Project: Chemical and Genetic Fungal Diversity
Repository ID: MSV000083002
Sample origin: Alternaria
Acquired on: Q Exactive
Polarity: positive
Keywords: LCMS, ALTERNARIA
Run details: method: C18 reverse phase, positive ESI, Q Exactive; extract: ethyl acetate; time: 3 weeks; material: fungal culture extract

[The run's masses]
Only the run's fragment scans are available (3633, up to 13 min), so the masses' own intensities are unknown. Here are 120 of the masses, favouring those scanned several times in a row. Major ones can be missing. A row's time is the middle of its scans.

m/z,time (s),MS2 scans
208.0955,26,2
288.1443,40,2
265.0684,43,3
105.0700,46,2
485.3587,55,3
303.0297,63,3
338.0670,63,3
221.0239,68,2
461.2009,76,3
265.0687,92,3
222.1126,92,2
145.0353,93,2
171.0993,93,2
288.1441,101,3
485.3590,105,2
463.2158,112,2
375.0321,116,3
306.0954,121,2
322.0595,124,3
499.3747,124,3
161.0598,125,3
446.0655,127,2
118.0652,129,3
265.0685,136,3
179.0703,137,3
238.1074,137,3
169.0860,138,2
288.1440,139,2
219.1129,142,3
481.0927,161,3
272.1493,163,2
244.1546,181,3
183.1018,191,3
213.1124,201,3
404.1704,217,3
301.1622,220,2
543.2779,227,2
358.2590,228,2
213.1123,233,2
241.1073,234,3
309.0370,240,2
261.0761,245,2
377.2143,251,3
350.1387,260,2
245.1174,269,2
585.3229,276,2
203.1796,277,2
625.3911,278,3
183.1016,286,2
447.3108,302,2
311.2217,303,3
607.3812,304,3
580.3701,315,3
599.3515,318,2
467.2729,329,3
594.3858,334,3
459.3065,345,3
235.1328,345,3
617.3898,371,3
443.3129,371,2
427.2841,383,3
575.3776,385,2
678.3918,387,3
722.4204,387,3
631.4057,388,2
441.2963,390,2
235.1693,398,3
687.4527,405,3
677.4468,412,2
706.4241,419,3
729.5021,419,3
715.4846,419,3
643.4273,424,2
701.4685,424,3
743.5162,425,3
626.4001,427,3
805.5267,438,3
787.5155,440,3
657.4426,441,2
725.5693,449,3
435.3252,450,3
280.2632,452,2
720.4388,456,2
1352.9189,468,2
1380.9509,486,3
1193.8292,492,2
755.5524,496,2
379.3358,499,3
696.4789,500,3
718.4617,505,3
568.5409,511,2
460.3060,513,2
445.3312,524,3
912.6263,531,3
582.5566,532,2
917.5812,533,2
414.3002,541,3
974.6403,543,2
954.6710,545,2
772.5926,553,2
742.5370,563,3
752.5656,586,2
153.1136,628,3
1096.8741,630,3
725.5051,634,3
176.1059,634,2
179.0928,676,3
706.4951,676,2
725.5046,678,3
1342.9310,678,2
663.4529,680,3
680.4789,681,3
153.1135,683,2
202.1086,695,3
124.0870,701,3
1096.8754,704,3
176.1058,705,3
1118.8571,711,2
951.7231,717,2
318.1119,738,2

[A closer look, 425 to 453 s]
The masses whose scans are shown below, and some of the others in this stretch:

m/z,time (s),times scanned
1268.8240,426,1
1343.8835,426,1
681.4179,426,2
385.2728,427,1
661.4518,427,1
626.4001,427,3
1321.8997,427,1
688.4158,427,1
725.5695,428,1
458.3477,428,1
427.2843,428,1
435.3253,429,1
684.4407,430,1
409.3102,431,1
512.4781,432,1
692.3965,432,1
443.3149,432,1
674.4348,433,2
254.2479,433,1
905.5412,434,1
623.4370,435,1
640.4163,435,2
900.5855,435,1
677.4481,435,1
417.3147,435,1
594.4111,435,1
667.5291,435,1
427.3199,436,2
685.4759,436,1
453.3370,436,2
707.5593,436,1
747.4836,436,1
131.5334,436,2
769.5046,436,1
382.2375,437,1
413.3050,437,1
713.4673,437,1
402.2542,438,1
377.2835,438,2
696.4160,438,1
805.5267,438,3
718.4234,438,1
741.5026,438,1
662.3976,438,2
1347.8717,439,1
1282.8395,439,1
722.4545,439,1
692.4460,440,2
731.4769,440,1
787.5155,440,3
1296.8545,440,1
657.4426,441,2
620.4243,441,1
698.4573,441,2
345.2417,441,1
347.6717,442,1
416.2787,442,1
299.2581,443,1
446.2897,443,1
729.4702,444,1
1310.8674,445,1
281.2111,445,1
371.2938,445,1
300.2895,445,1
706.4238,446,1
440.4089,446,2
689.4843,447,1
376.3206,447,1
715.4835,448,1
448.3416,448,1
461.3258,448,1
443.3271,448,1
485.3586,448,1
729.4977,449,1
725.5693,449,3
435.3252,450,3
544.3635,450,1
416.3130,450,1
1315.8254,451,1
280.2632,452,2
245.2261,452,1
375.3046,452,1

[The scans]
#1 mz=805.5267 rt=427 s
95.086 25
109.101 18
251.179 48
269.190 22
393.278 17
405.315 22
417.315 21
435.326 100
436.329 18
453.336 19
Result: Low-mass fragments fit 109.101 C8H13+, 95.086 C7H11+. Formula: undetermined. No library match.

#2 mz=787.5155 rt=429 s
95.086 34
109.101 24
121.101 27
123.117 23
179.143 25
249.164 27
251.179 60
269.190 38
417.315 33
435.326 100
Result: Low-mass fragments fit 123.117 C9H15+, 121.101 C9H13+, 109.101 C8H13+, 95.086 C7H11+. Formula: undetermined. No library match.

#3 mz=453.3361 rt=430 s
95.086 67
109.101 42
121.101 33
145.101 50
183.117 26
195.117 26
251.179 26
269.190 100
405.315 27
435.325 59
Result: Composition C30H45O3+; not identified further. (p = 0.99).
Assigned peaks: 435.325 C30H43O2+; 405.315 C29H41O+; 269.190 C19H25O+; 251.179 C19H23+; 195.117 C15H15+; 183.117 C14H15+; 145.101 C11H13+; 121.101 C9H13+; 109.101 C8H13+; 95.086 C7H11+

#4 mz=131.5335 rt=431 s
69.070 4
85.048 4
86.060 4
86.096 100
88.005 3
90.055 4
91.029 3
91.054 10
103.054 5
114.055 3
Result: Formula: undetermined. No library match.

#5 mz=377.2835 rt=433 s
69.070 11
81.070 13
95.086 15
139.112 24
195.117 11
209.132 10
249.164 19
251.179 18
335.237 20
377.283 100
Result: Ion formula probably C27H37O+. (p = 0.76).
Assigned peaks: 377.283 C27H37O+ precursor; 335.237 C24H31O+; 251.179 C19H23+; 249.164 C19H21+; 209.132 C16H17+; 195.117 C15H15+; 139.112 C9H15O+; 95.086 C7H11+; 81.070 C6H9+; 69.070 C5H9+

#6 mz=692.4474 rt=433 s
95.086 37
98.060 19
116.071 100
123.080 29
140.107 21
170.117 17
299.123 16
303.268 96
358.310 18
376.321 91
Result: Ion formula probably C37H62N3O9+. (p = 0.58).
Ranked candidates for C37H58N2O9 [M+NH4]+: CC(N)C(=O)OCCOC(=O)C12CCC(C)(C)CC1C1=CCC3C4(C)CCC(OC(=O)CO[N+](=O)[O-])C(C)(C)C4CCC3(C)C1(C)CC2 (0.38); not listed (0.62)
Assigned peaks: 376.321 C24H42NO2+; 358.310 C24H40NO+; 303.268 C21H35O+; 299.123 C13H19N2O6+; 170.117 C9H16NO2+; 140.107 C8H14NO+; 123.080 C8H11O+; 116.071 C5H10NO2+; 98.060 C5H8NO+; 95.086 C7H11+

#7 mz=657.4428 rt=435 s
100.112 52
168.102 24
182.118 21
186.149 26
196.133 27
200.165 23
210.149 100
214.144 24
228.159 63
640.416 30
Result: C33H61N4O9+; most likely C33H57N3O9 as [M+NH4]+. No structure assigned. (p = 0.98).
Ranked candidates for C33H57N3O9 [M+NH4]+: Enniatin B, CC(C)C1OC(=O)C(C(C)C)N(C)C(=O)C(C(C)C)OC(=O)C(C(C)C)N(C)C(=O)C(C(C)C)OC(=O)C(C(C)C)N(C)C1=O (0.13); CCC(C)C1C(=O)OC(C(C)C)C(=O)N(C)C(C(C)C)C(=O)OC(C(C)C)C(=O)N(C)C(CC)C(=O)OC(C(C)C)C(=O)N1C (in silico) (0.04); CCC(C)C1C(=O)OC(C(C)C)C(=O)N(C)C(C(C)CC)C(=O)OC(C(C)C)C(=O)N(C)C(C)C(=O)OC(C(C)C)C(=O)N1C (0.04); not listed (0.79)
Assigned peaks: 640.416 C33H58N3O9+; 228.159 C12H22NO3+; 214.144 C11H20NO3+; 210.149 C12H20NO2+; 200.165 C11H22NO2+; 196.133 C11H18NO2+; 186.149 C10H20NO2+; 182.118 C10H16NO2+; 168.102 C9H14NO2+; 100.112 C6H14N+

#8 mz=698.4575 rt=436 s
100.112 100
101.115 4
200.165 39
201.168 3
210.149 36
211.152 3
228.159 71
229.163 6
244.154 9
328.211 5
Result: Composition C36H64N3O10+; not identified further. (p = 1.00).
Assigned peaks: 328.211 C17H30NO5+; 244.154 C12H22NO4+; 228.159 C12H22NO3+; 210.149 C12H20NO2+; 200.165 C11H22NO2+; 100.112 C6H14N+

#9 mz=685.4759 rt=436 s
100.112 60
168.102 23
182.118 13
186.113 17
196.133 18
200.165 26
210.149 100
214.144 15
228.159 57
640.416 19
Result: Composition C35H65N4O9+; not identified further. (p = 1.00).
Assigned peaks: 640.416 C33H58N3O9+; 228.159 C12H22NO3+; 214.144 C11H20NO3+; 210.149 C12H20NO2+; 200.165 C11H22NO2+; 196.133 C11H18NO2+; 186.113 C9H16NO3+; 182.118 C10H16NO2+; 168.102 C9H14NO2+; 100.112 C6H14N+

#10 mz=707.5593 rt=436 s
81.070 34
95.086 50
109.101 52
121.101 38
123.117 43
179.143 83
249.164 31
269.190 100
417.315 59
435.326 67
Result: Low-mass fragments fit 123.117 C9H15+, 121.101 C9H13+, 109.101 C8H13+, 95.086 C7H11+, 81.070 C6H9+. Formula candidates: C46H75O5+ 0.34. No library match.

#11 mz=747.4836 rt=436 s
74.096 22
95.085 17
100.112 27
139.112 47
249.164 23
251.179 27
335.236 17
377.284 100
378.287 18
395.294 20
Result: Low-mass fragments fit 139.112 C9H15O+, 100.112 C6H14N+, 95.085 C7H11+, 74.096 C4H12N+. Formula: undetermined. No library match.

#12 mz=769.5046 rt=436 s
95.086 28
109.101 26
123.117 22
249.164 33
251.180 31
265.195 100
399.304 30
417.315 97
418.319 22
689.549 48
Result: Neutral losses: SO3 to 689.549. Low-mass fragments fit 123.117 C9H15+, 109.101 C8H13+, 95.086 C7H11+. Formula: undetermined. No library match.

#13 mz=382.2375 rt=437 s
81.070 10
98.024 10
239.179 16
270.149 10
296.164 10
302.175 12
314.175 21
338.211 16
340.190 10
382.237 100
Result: Composition C24H32NO3+; not identified further. (p = 1.00).
Assigned peaks: 382.237 C24H32NO3+ precursor; 340.190 C21H26NO3+; 338.211 C22H28NO2+; 314.175 C19H24NO3+; 302.175 C18H24NO3+; 296.164 C19H22NO2+; 270.149 C17H20NO2+; 239.179 C18H23+; 98.024 C4H4NO2+; 81.070 C6H9+

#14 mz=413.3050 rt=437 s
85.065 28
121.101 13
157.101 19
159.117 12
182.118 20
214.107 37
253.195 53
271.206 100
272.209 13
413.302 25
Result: Composition C27H41O3+; not identified further. Possibly formed in the source. (p = 0.99).
Assigned peaks: 413.302 C27H41O3+ precursor; 271.206 C19H27O+; 253.195 C19H25+; 159.117 C12H15+; 157.101 C12H13+; 121.101 C9H13+; 85.065 C5H9O+

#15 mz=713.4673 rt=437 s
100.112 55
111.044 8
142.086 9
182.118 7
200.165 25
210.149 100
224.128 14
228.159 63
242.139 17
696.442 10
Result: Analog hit: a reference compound | CCC(C)C1C(=O)OC(C(C)C)C(=O)N(C)C(C(C)C)C(=O)OC(C(C)C)C(=O)N(C)C(C(C)C)C(=O)OC(CC(C)C)C(=O)N1C | [M+NH4]+ | delta +27.9949 | +CO. 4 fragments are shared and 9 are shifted. So [M+NH4]+ of C36H61N3O10. The formula is firmer than the structure.
Assigned peaks: 696.442 C36H62N3O10+; 242.139 C12H20NO4+; 228.159 C12H22NO3+; 224.128 C12H18NO3+; 210.149 C12H20NO2+; 200.165 C11H22NO2+; 111.044 C6H7O2+; 100.112 C6H14N+

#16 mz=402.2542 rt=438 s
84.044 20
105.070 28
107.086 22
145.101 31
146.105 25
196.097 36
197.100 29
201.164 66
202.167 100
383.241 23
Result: C24H34NO4+; most likely C24H33NO4 as [M+H]+. No structure assigned. What was isolated is the M+2 isotope of that ion. (p = 0.72)

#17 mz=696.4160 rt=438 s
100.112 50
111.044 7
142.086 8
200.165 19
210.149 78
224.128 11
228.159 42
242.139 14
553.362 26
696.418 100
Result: C37H59N3NaO8+; most likely C37H59N3O8 as [M+Na]+. No structure assigned. This scan alone may not settle the call. (p = 0.72).
Ranked candidates for C37H59N3O8 [M+Na]+: Fusaristatin B, C=C1NC(=O)C(C)C(CCC(C)C(=O)C=CC(C)=CCCC(C)CCCCCC)OC(=O)C(CCCC(=O)O)NC(=O)C(C)CNC1=O (0.35); not listed (0.65)
Assigned peaks: 696.418 C37H59N3NaO8+ precursor; 242.139 C12H20NO4+; 228.159 C12H22NO3+; 224.128 C12H18NO3+; 210.149 C12H20NO2+; 200.165 C11H22NO2+; 142.086 C7H12NO2+; 111.044 C6H7O2+; 100.112 C6H14N+

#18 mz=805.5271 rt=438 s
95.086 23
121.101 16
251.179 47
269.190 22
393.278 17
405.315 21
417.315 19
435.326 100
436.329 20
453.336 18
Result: Low-mass fragments fit 121.101 C9H13+, 95.086 C7H11+. Formula: undetermined. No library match.

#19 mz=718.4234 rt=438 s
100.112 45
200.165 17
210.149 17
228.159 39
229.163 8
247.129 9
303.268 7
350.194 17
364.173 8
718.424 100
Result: Appears at about the same time as scan 15, and the two masses fit one molecule, C36H61N3O10, as [M+NH4]+ there and [M+Na]+ here. From this scan alone: Low-mass fragments fit 100.112 C6H14N+. Formula: undetermined. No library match.

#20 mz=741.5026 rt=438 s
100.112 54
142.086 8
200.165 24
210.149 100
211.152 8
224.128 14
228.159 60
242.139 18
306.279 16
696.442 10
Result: Low-mass fragments fit 142.086 C7H12NO2+, 100.112 C6H14N+. Formula: undetermined. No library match.

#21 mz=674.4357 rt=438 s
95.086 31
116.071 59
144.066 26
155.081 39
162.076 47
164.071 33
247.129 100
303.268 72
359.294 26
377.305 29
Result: Appears at about the same time as scan 17, and together they fit one molecule, C37H59N3O8, as [M+Na]+ there and [M+H]+ here. [M+H]+ of C37H59N3O8; a weak lead is Fusaristatin B, C=C1NC(=O)C(C)C(CCC(C)C(=O)C=CC(C)=CCCC(C)CCCCCC)OC(=O)C(CCCC(=O)O)NC(=O)C(C)CNC1=O or something close to it. (p = 0.51).
Ranked candidates for C37H59N3O8 [M+H]+: Fusaristatin B, C=C1NC(=O)C(C)C(CCC(C)C(=O)C=CC(C)=CCCC(C)CCCCCC)OC(=O)C(CCCC(=O)O)NC(=O)C(C)CNC1=O (0.38); not listed (0.62)
Assigned peaks: 377.305 C24H41O3+; 359.294 C24H39O2+; 303.268 C21H35O+; 247.129 C10H19N2O5+; 164.071 C9H10NO2+; 162.076 C6H12NO4+; 155.081 C7H11N2O2+; 144.066 C6H10NO3+; 116.071 C5H10NO2+; 95.086 C7H11+

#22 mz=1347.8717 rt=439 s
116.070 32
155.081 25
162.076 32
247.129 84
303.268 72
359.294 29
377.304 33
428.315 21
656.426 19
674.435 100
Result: Ion formula probably C74H119N6O16+. This ion alone may not settle the call. (p = 0.69).
Assigned peaks: 428.315 C27H42NO3+; 377.304 C24H41O3+; 359.294 C24H39O2+; 303.268 C21H35O+; 247.129 C10H19N2O5+; 162.076 C6H12NO4+; 155.081 C7H11N2O2+; 116.070 C5H10NO2+

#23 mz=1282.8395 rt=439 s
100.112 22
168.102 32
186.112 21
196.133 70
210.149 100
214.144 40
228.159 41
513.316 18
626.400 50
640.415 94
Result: Low-mass fragments fit 100.112 C6H14N+. Formula: undetermined. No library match.

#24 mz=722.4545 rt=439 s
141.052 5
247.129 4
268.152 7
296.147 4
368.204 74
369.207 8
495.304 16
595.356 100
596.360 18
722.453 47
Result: Ion formula probably C36H65N3NaO10+. (p = 0.51).
Assigned peaks: 722.453 C36H65N3NaO10+ precursor; 595.356 C29H52N2NaO9+; 495.304 C24H44N2NaO7+; 268.152 C12H23NNaO4+; 247.129 C10H19N2O5+; 141.052 C5H10NaO3+

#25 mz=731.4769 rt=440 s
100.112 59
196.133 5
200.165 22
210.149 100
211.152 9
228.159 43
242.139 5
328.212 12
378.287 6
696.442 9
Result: C36H67N4O11+; most likely C36H63N3O11 as [M+NH4]+. No structure assigned. (p = 0.96).
Assigned peaks: 696.442 C36H62N3O10+; 328.212 C17H30NO5+; 242.139 C12H20NO4+; 228.159 C12H22NO3+; 210.149 C12H20NO2+; 200.165 C11H22NO2+; 196.133 C11H18NO2+; 100.112 C6H14N+

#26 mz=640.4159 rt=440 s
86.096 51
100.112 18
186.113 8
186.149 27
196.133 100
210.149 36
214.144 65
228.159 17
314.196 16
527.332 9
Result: C33H57N3O9, [M+H]+: Enniatin B or an isomer (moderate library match). O=C1OC(C(C)C)C(=O)N(C)C(C(C)C)C(=O)OC(C(C)C)C(=O)N(C)C(C(C)C)C(=O)OC(C(C)C)C(=O)N(C)C1C(C)C.
Assigned peaks: 527.332 C27H47N2O8+; 314.196 C16H28NO5+; 214.144 C11H20NO3+; 196.133 C11H18NO2+; 186.149 C10H20NO2+; 86.096 C5H12N+

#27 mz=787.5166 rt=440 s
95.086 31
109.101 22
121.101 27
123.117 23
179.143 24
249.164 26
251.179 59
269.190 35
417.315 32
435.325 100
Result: Low-mass fragments fit 123.117 C9H15+, 121.101 C9H13+, 109.101 C8H13+, 95.086 C7H11+. Formula: undetermined. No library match.

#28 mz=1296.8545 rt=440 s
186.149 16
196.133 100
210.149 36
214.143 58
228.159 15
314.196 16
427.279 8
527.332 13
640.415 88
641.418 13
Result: Comes out with scan 7, and the two masses fit one molecule, C33H57N3O9, as [M+NH4]+ there and [2M+NH4]+ here. [2M+NH4]+ of C33H57N3O9, probably Enniatin B, CC(C)C1OC(=O)C(C(C)C)N(C)C(=O)C(C(C)C)OC(=O)C(C(C)C)N(C)C(=O)C(C(C)C)OC(=O)C(C(C)C)N(C)C1=O. (p = 0.77). Class: Peptidomimetics. This ion alone may not settle the call.
Assigned peaks: 427.279 C22H39N2O6+; 314.196 C16H28NO5+; 228.159 C12H22NO3+; 214.143 C11H20NO3+; 210.149 C12H20NO2+; 196.133 C11H18NO2+; 186.149 C10H20NO2+

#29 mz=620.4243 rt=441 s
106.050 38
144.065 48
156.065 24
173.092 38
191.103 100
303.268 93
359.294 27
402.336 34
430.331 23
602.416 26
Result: Low-mass fragments fit 173.092 C7H13N2O3+, 156.065 C7H10NO3+, 144.065 C6H10NO3+, 106.050 C3H8NO3+. Formula candidates: C34H58N3O7+ 0.36. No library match.

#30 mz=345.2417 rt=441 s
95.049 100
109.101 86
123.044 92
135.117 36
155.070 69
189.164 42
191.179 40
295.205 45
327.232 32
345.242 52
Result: Composition C22H33O3+; not identified further. Possibly formed in the source. (p = 1.00).
Assigned peaks: 345.242 C22H33O3+ precursor; 327.232 C22H31O2+; 295.205 C21H27O+; 191.179 C14H23+; 189.164 C14H21+; 155.070 C8H11O3+; 135.117 C10H15+; 123.044 C7H7O2+; 109.101 C8H13+; 95.049 C6H7O+

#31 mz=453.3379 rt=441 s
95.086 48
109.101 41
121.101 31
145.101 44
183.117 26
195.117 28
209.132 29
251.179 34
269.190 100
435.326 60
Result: Composition C30H45O3+; not identified further. (p = 0.99).
Assigned peaks: 435.326 C30H43O2+; 269.190 C19H25O+; 251.179 C19H23+; 209.132 C16H17+; 195.117 C15H15+; 183.117 C14H15+; 145.101 C11H13+; 121.101 C9H13+; 109.101 C8H13+; 95.086 C7H11+

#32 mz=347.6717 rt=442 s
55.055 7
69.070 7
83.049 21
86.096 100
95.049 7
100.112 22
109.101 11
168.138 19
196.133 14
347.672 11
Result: Low-mass fragments fit 109.101 C8H13+, 100.112 C6H14N+, 95.049 C6H7O+, 86.096 C5H12N+, 83.049 C5H7O+, 69.070 C5H9+, 55.055 C4H7+. Often a marker: 86.096 (leucine or isoleucine immonium); isomers are possible. Formula: undetermined. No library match.

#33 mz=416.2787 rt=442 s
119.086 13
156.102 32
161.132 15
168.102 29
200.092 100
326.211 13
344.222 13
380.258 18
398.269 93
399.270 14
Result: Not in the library, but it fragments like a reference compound (CCC(C)c1c(O)c(C(=O)C2C3C(C)CC(C)CC3C=CC2C2(C)OC2C)c(O)n1C) offset by -14.0157 = -CH2. 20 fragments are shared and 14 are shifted. That gives C25H37NO4 ([M+H]+). Suggests one CH2 fewer (demethylated form or lower homolog). The scaffold is a hypothesis.
Assigned peaks: 398.269 C25H36NO3+; 380.258 C25H34NO2+; 344.222 C21H30NO3+; 326.211 C21H28NO2+; 200.092 C9H14NO4+; 168.102 C9H14NO2+; 161.132 C12H17+; 156.102 C8H14NO2+; 119.086 C9H11+

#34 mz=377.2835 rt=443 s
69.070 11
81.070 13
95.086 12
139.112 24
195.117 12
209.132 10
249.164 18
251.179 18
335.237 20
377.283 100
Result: Ion formula probably C27H37O+. (p = 0.76).
Assigned peaks: 377.283 C27H37O+ precursor; 335.237 C24H31O+; 251.179 C19H23+; 249.164 C19H21+; 209.132 C16H17+; 195.117 C15H15+; 139.112 C9H15O+; 95.086 C7H11+; 81.070 C6H9+; 69.070 C5H9+

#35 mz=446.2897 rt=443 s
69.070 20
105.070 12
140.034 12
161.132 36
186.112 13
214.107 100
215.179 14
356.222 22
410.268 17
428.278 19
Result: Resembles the [M+H]+ spectrum of a known compound (CCC(C)c1c(O)c(C(=O)C2C3C(C)CC(C)CC3C=CC2C2(C)OC2C)c(O)n1C, m/z 430.2952); the precursor differs by +O. 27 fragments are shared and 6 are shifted. That gives C26H39NO5 ([M+H]+). The formula is firmer than the structure.
Assigned peaks: 428.278 C26H38NO4+; 410.268 C26H36NO3+; 356.222 C22H30NO3+; 215.179 C16H23+; 214.107 C10H16NO4+; 186.112 C9H16NO3+; 161.132 C12H17+; 140.034 C6H6NO3+; 105.070 C8H9+; 69.070 C5H9+

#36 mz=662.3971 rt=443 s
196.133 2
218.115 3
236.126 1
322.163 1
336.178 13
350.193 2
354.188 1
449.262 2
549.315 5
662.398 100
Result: Comes out with scan 26, and together they fit one molecule, C33H57N3O9, as [M+H]+ there and [M+Na]+ here. The ion is then C33H57N3NaO9+.
Assigned peaks: 662.398 C33H57N3NaO9+ precursor; 449.262 C22H38N2NaO6+; 322.163 C15H25NNaO5+; 236.126 C11H19NNaO3+; 218.115 C11H17NNaO2+; 196.133 C11H18NO2+

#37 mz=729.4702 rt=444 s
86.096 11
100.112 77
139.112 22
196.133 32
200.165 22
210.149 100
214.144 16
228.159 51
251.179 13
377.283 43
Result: Low-mass fragments fit 139.112 C9H15O+, 100.112 C6H14N+, 86.096 C5H12N+. Formula candidates: C41H65N2O9+ 0.18. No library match.

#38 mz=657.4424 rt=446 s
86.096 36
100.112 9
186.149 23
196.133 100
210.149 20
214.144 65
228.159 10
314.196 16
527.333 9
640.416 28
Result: Elutes with scan 28, and together they fit one molecule, C33H57N3O9, as [2M+NH4]+ there and [M+NH4]+ here. That would make the ion C33H61N4O9+.
Ranked candidates for C33H57N3O9 [M+NH4]+: Enniatin B, CC(C)C1OC(=O)C(C(C)C)N(C)C(=O)C(C(C)C)OC(=O)C(C(C)C)N(C)C(=O)C(C(C)C)OC(=O)C(C(C)C)N(C)C1=O (0.13); CCC(C)C1C(=O)OC(C(C)C)C(=O)N(C)C(C(C)C)C(=O)OC(C(C)C)C(=O)N(C)C(CC)C(=O)OC(C(C)C)C(=O)N1C (in silico) (0.04); CCC(C)C1C(=O)OC(C(C)C)C(=O)N(C)C(C(C)CC)C(=O)OC(C(C)C)C(=O)N(C)C(C)C(=O)OC(C(C)C)C(=O)N1C (0.04); not listed (0.79)
Assigned peaks: 640.416 C33H58N3O9+; 527.333 C27H47N2O8+; 314.196 C16H28NO5+; 228.159 C12H22NO3+; 214.144 C11H20NO3+; 210.149 C12H20NO2+; 196.133 C11H18NO2+; 186.149 C10H20NO2+; 100.112 C6H14N+; 86.096 C5H12N+

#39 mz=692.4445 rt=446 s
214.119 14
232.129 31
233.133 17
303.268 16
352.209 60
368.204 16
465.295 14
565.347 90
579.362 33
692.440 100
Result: Formula candidates: C35H63N3NaO9+ 0.73. Top candidate: [M+Na]+ of C35H63N3O9. Under C35H63N3NaO9+: assigned ions: 303.268 C21H35O+, 233.133 C18H17+, 232.129 C9H18N3O4+, 214.119 C9H16N3O3+. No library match.

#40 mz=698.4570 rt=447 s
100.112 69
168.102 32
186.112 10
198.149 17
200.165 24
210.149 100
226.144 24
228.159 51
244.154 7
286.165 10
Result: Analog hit: Enniatin A | CCC(C)C1C(=O)OC(C(C)C)C(=O)N(C)C(C(C)CC)C(=O)OC(C(C)C)C(=O)N(C)C(C(C)CC)C(=O)OC(C(C)C)C(=O)N1C | [M+H]+ | delta +15.9949 | +O. (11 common, 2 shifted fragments) So [M+H]+ of C36H63N3O10. The link is tentative.
Assigned peaks: 244.154 C12H22NO4+; 228.159 C12H22NO3+; 226.144 C12H20NO3+; 210.149 C12H20NO2+; 200.165 C11H22NO2+; 198.149 C11H20NO2+; 100.112 C6H14N+

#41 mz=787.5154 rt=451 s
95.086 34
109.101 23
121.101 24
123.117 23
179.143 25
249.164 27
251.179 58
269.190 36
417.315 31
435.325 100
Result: Low-mass fragments fit 123.117 C9H15+, 121.101 C9H13+, 109.101 C8H13+, 95.086 C7H11+. Formula: undetermined. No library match.

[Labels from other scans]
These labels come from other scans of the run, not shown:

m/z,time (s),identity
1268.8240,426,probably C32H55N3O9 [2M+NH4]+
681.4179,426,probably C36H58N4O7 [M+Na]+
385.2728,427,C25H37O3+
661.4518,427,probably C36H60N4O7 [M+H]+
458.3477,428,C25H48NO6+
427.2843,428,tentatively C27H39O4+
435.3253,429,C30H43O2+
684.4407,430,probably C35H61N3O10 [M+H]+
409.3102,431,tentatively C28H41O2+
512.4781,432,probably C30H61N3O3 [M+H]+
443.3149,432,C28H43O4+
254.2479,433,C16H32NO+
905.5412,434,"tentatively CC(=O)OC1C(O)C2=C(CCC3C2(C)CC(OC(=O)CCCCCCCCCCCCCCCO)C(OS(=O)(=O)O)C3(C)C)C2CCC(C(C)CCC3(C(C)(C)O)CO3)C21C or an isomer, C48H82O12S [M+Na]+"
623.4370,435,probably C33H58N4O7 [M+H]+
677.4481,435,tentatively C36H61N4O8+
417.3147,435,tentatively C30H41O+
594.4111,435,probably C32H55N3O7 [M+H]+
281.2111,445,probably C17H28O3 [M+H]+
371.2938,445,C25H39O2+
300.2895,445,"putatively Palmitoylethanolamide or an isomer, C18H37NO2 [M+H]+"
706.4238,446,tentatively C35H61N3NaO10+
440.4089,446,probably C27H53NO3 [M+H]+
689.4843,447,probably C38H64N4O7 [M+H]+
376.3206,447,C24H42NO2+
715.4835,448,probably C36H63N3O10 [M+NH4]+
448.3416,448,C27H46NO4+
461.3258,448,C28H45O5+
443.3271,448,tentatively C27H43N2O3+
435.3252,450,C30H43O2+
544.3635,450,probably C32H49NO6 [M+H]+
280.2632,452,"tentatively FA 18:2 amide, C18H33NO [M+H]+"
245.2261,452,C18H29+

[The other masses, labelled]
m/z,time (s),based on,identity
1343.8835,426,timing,probably [2M+Na]+ of the molecule that gives 661.4518 (C36H60N4O7)
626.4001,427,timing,probably [M+H]+ of the molecule that gives 1268.8240 (C32H55N3O9)
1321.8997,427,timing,probably [2M+H]+ of the molecule that gives 661.4518 (C36H60N4O7)
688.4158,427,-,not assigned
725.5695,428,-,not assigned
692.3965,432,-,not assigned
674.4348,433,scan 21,"tentatively Fusaristatin B or an isomer, C37H59N3O8 [M+H]+"
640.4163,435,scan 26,"tentatively Enniatin B or an isomer, C33H57N3O9 [M+H]+"
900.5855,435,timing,probably [M+NH4]+ of the molecule that gives 905.5412 (C48H82O12S)
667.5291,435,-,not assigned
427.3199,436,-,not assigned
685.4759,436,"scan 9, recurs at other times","C35H65N4O9+ (perhaps background, or a peak's tail)"
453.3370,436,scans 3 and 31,C30H45O3+
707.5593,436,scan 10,not assigned
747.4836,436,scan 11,not assigned
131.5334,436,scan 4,not assigned
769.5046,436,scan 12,not assigned
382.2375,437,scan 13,C24H32NO3+
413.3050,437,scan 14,C27H41O3+
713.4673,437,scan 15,probably C36H61N3O10 [M+NH4]+
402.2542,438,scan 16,perhaps an isotope peak of C24H34NO4+
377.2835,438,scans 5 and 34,tentatively C27H37O+
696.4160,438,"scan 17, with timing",probably [M+Na]+ of the molecule that gives 674.4348 (tentatively Fusaristatin B or an isomer)
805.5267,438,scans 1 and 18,not assigned
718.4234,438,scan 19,not assigned
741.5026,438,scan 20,not assigned
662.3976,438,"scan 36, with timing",probably [M+Na]+ of the molecule that gives 640.4163 (tentatively Enniatin B or an isomer)
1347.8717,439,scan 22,tentatively C74H119N6O16+
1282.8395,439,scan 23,not assigned
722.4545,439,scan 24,tentatively C36H65N3NaO10+
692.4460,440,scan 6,tentatively C37H62N3O9+
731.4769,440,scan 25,probably C36H63N3O11 [M+NH4]+
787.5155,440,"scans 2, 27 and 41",not assigned
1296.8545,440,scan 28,"likely Enniatin B, C33H57N3O9 [2M+NH4]+"
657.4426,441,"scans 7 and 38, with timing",probably [M+NH4]+ of the molecule that gives 1296.8545 (likely Enniatin B)
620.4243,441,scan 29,not assigned
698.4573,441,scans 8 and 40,probably C36H63N3O10 [M+H]+
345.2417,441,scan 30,C22H33O3+
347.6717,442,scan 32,not assigned
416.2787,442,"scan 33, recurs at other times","probably C25H37NO4 [M+H]+ (perhaps background, or a peak's tail)"
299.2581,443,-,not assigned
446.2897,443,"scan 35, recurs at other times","probably C26H39NO5 [M+H]+ (perhaps background, or a peak's tail)"
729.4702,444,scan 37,not assigned
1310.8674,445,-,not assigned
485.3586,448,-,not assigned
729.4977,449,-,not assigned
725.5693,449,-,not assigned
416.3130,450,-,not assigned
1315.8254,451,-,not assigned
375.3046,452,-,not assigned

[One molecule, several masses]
- At 426 s, 2 masses probably come from one molecule, C32H55N3O9: 1268.8240 [2M+NH4]+ and 626.4001 [M+H]+.
- At 427 s, 3 masses probably come from one molecule, C36H60N4O7: 661.4518 [M+H]+, 1321.8997 [2M+H]+ and 1343.8835 [2M+Na]+.
- At 433 s, 2 masses probably come from one molecule, tentatively Fusaristatin B or an isomer (C37H59N3O8): 674.4348 [M+H]+ and 696.4160 [M+Na]+.
- At 434 s, 2 masses probably come from one molecule, tentatively CC(=O)OC1C(O)C2=C(CCC3C2(C)CC(OC(=O)CCCCCCCCCCCCCCCO)C(OS(=O)(=O)O)C3(C)C)C2CCC(C(C)CCC3(C(C)(C)O)CO3)C21C or an isomer (C48H82O12S): 905.5412 [M+Na]+ and 900.5855 [M+NH4]+.
- At 435 s, 2 masses probably come from one molecule, tentatively Enniatin B or an isomer (C33H57N3O9): 640.4163 [M+H]+ and 662.3976 [M+Na]+.
- At 440 s, 2 masses probably come from one molecule, likely Enniatin B (C33H57N3O9): 1296.8545 [2M+NH4]+ and 657.4426 [M+NH4]+.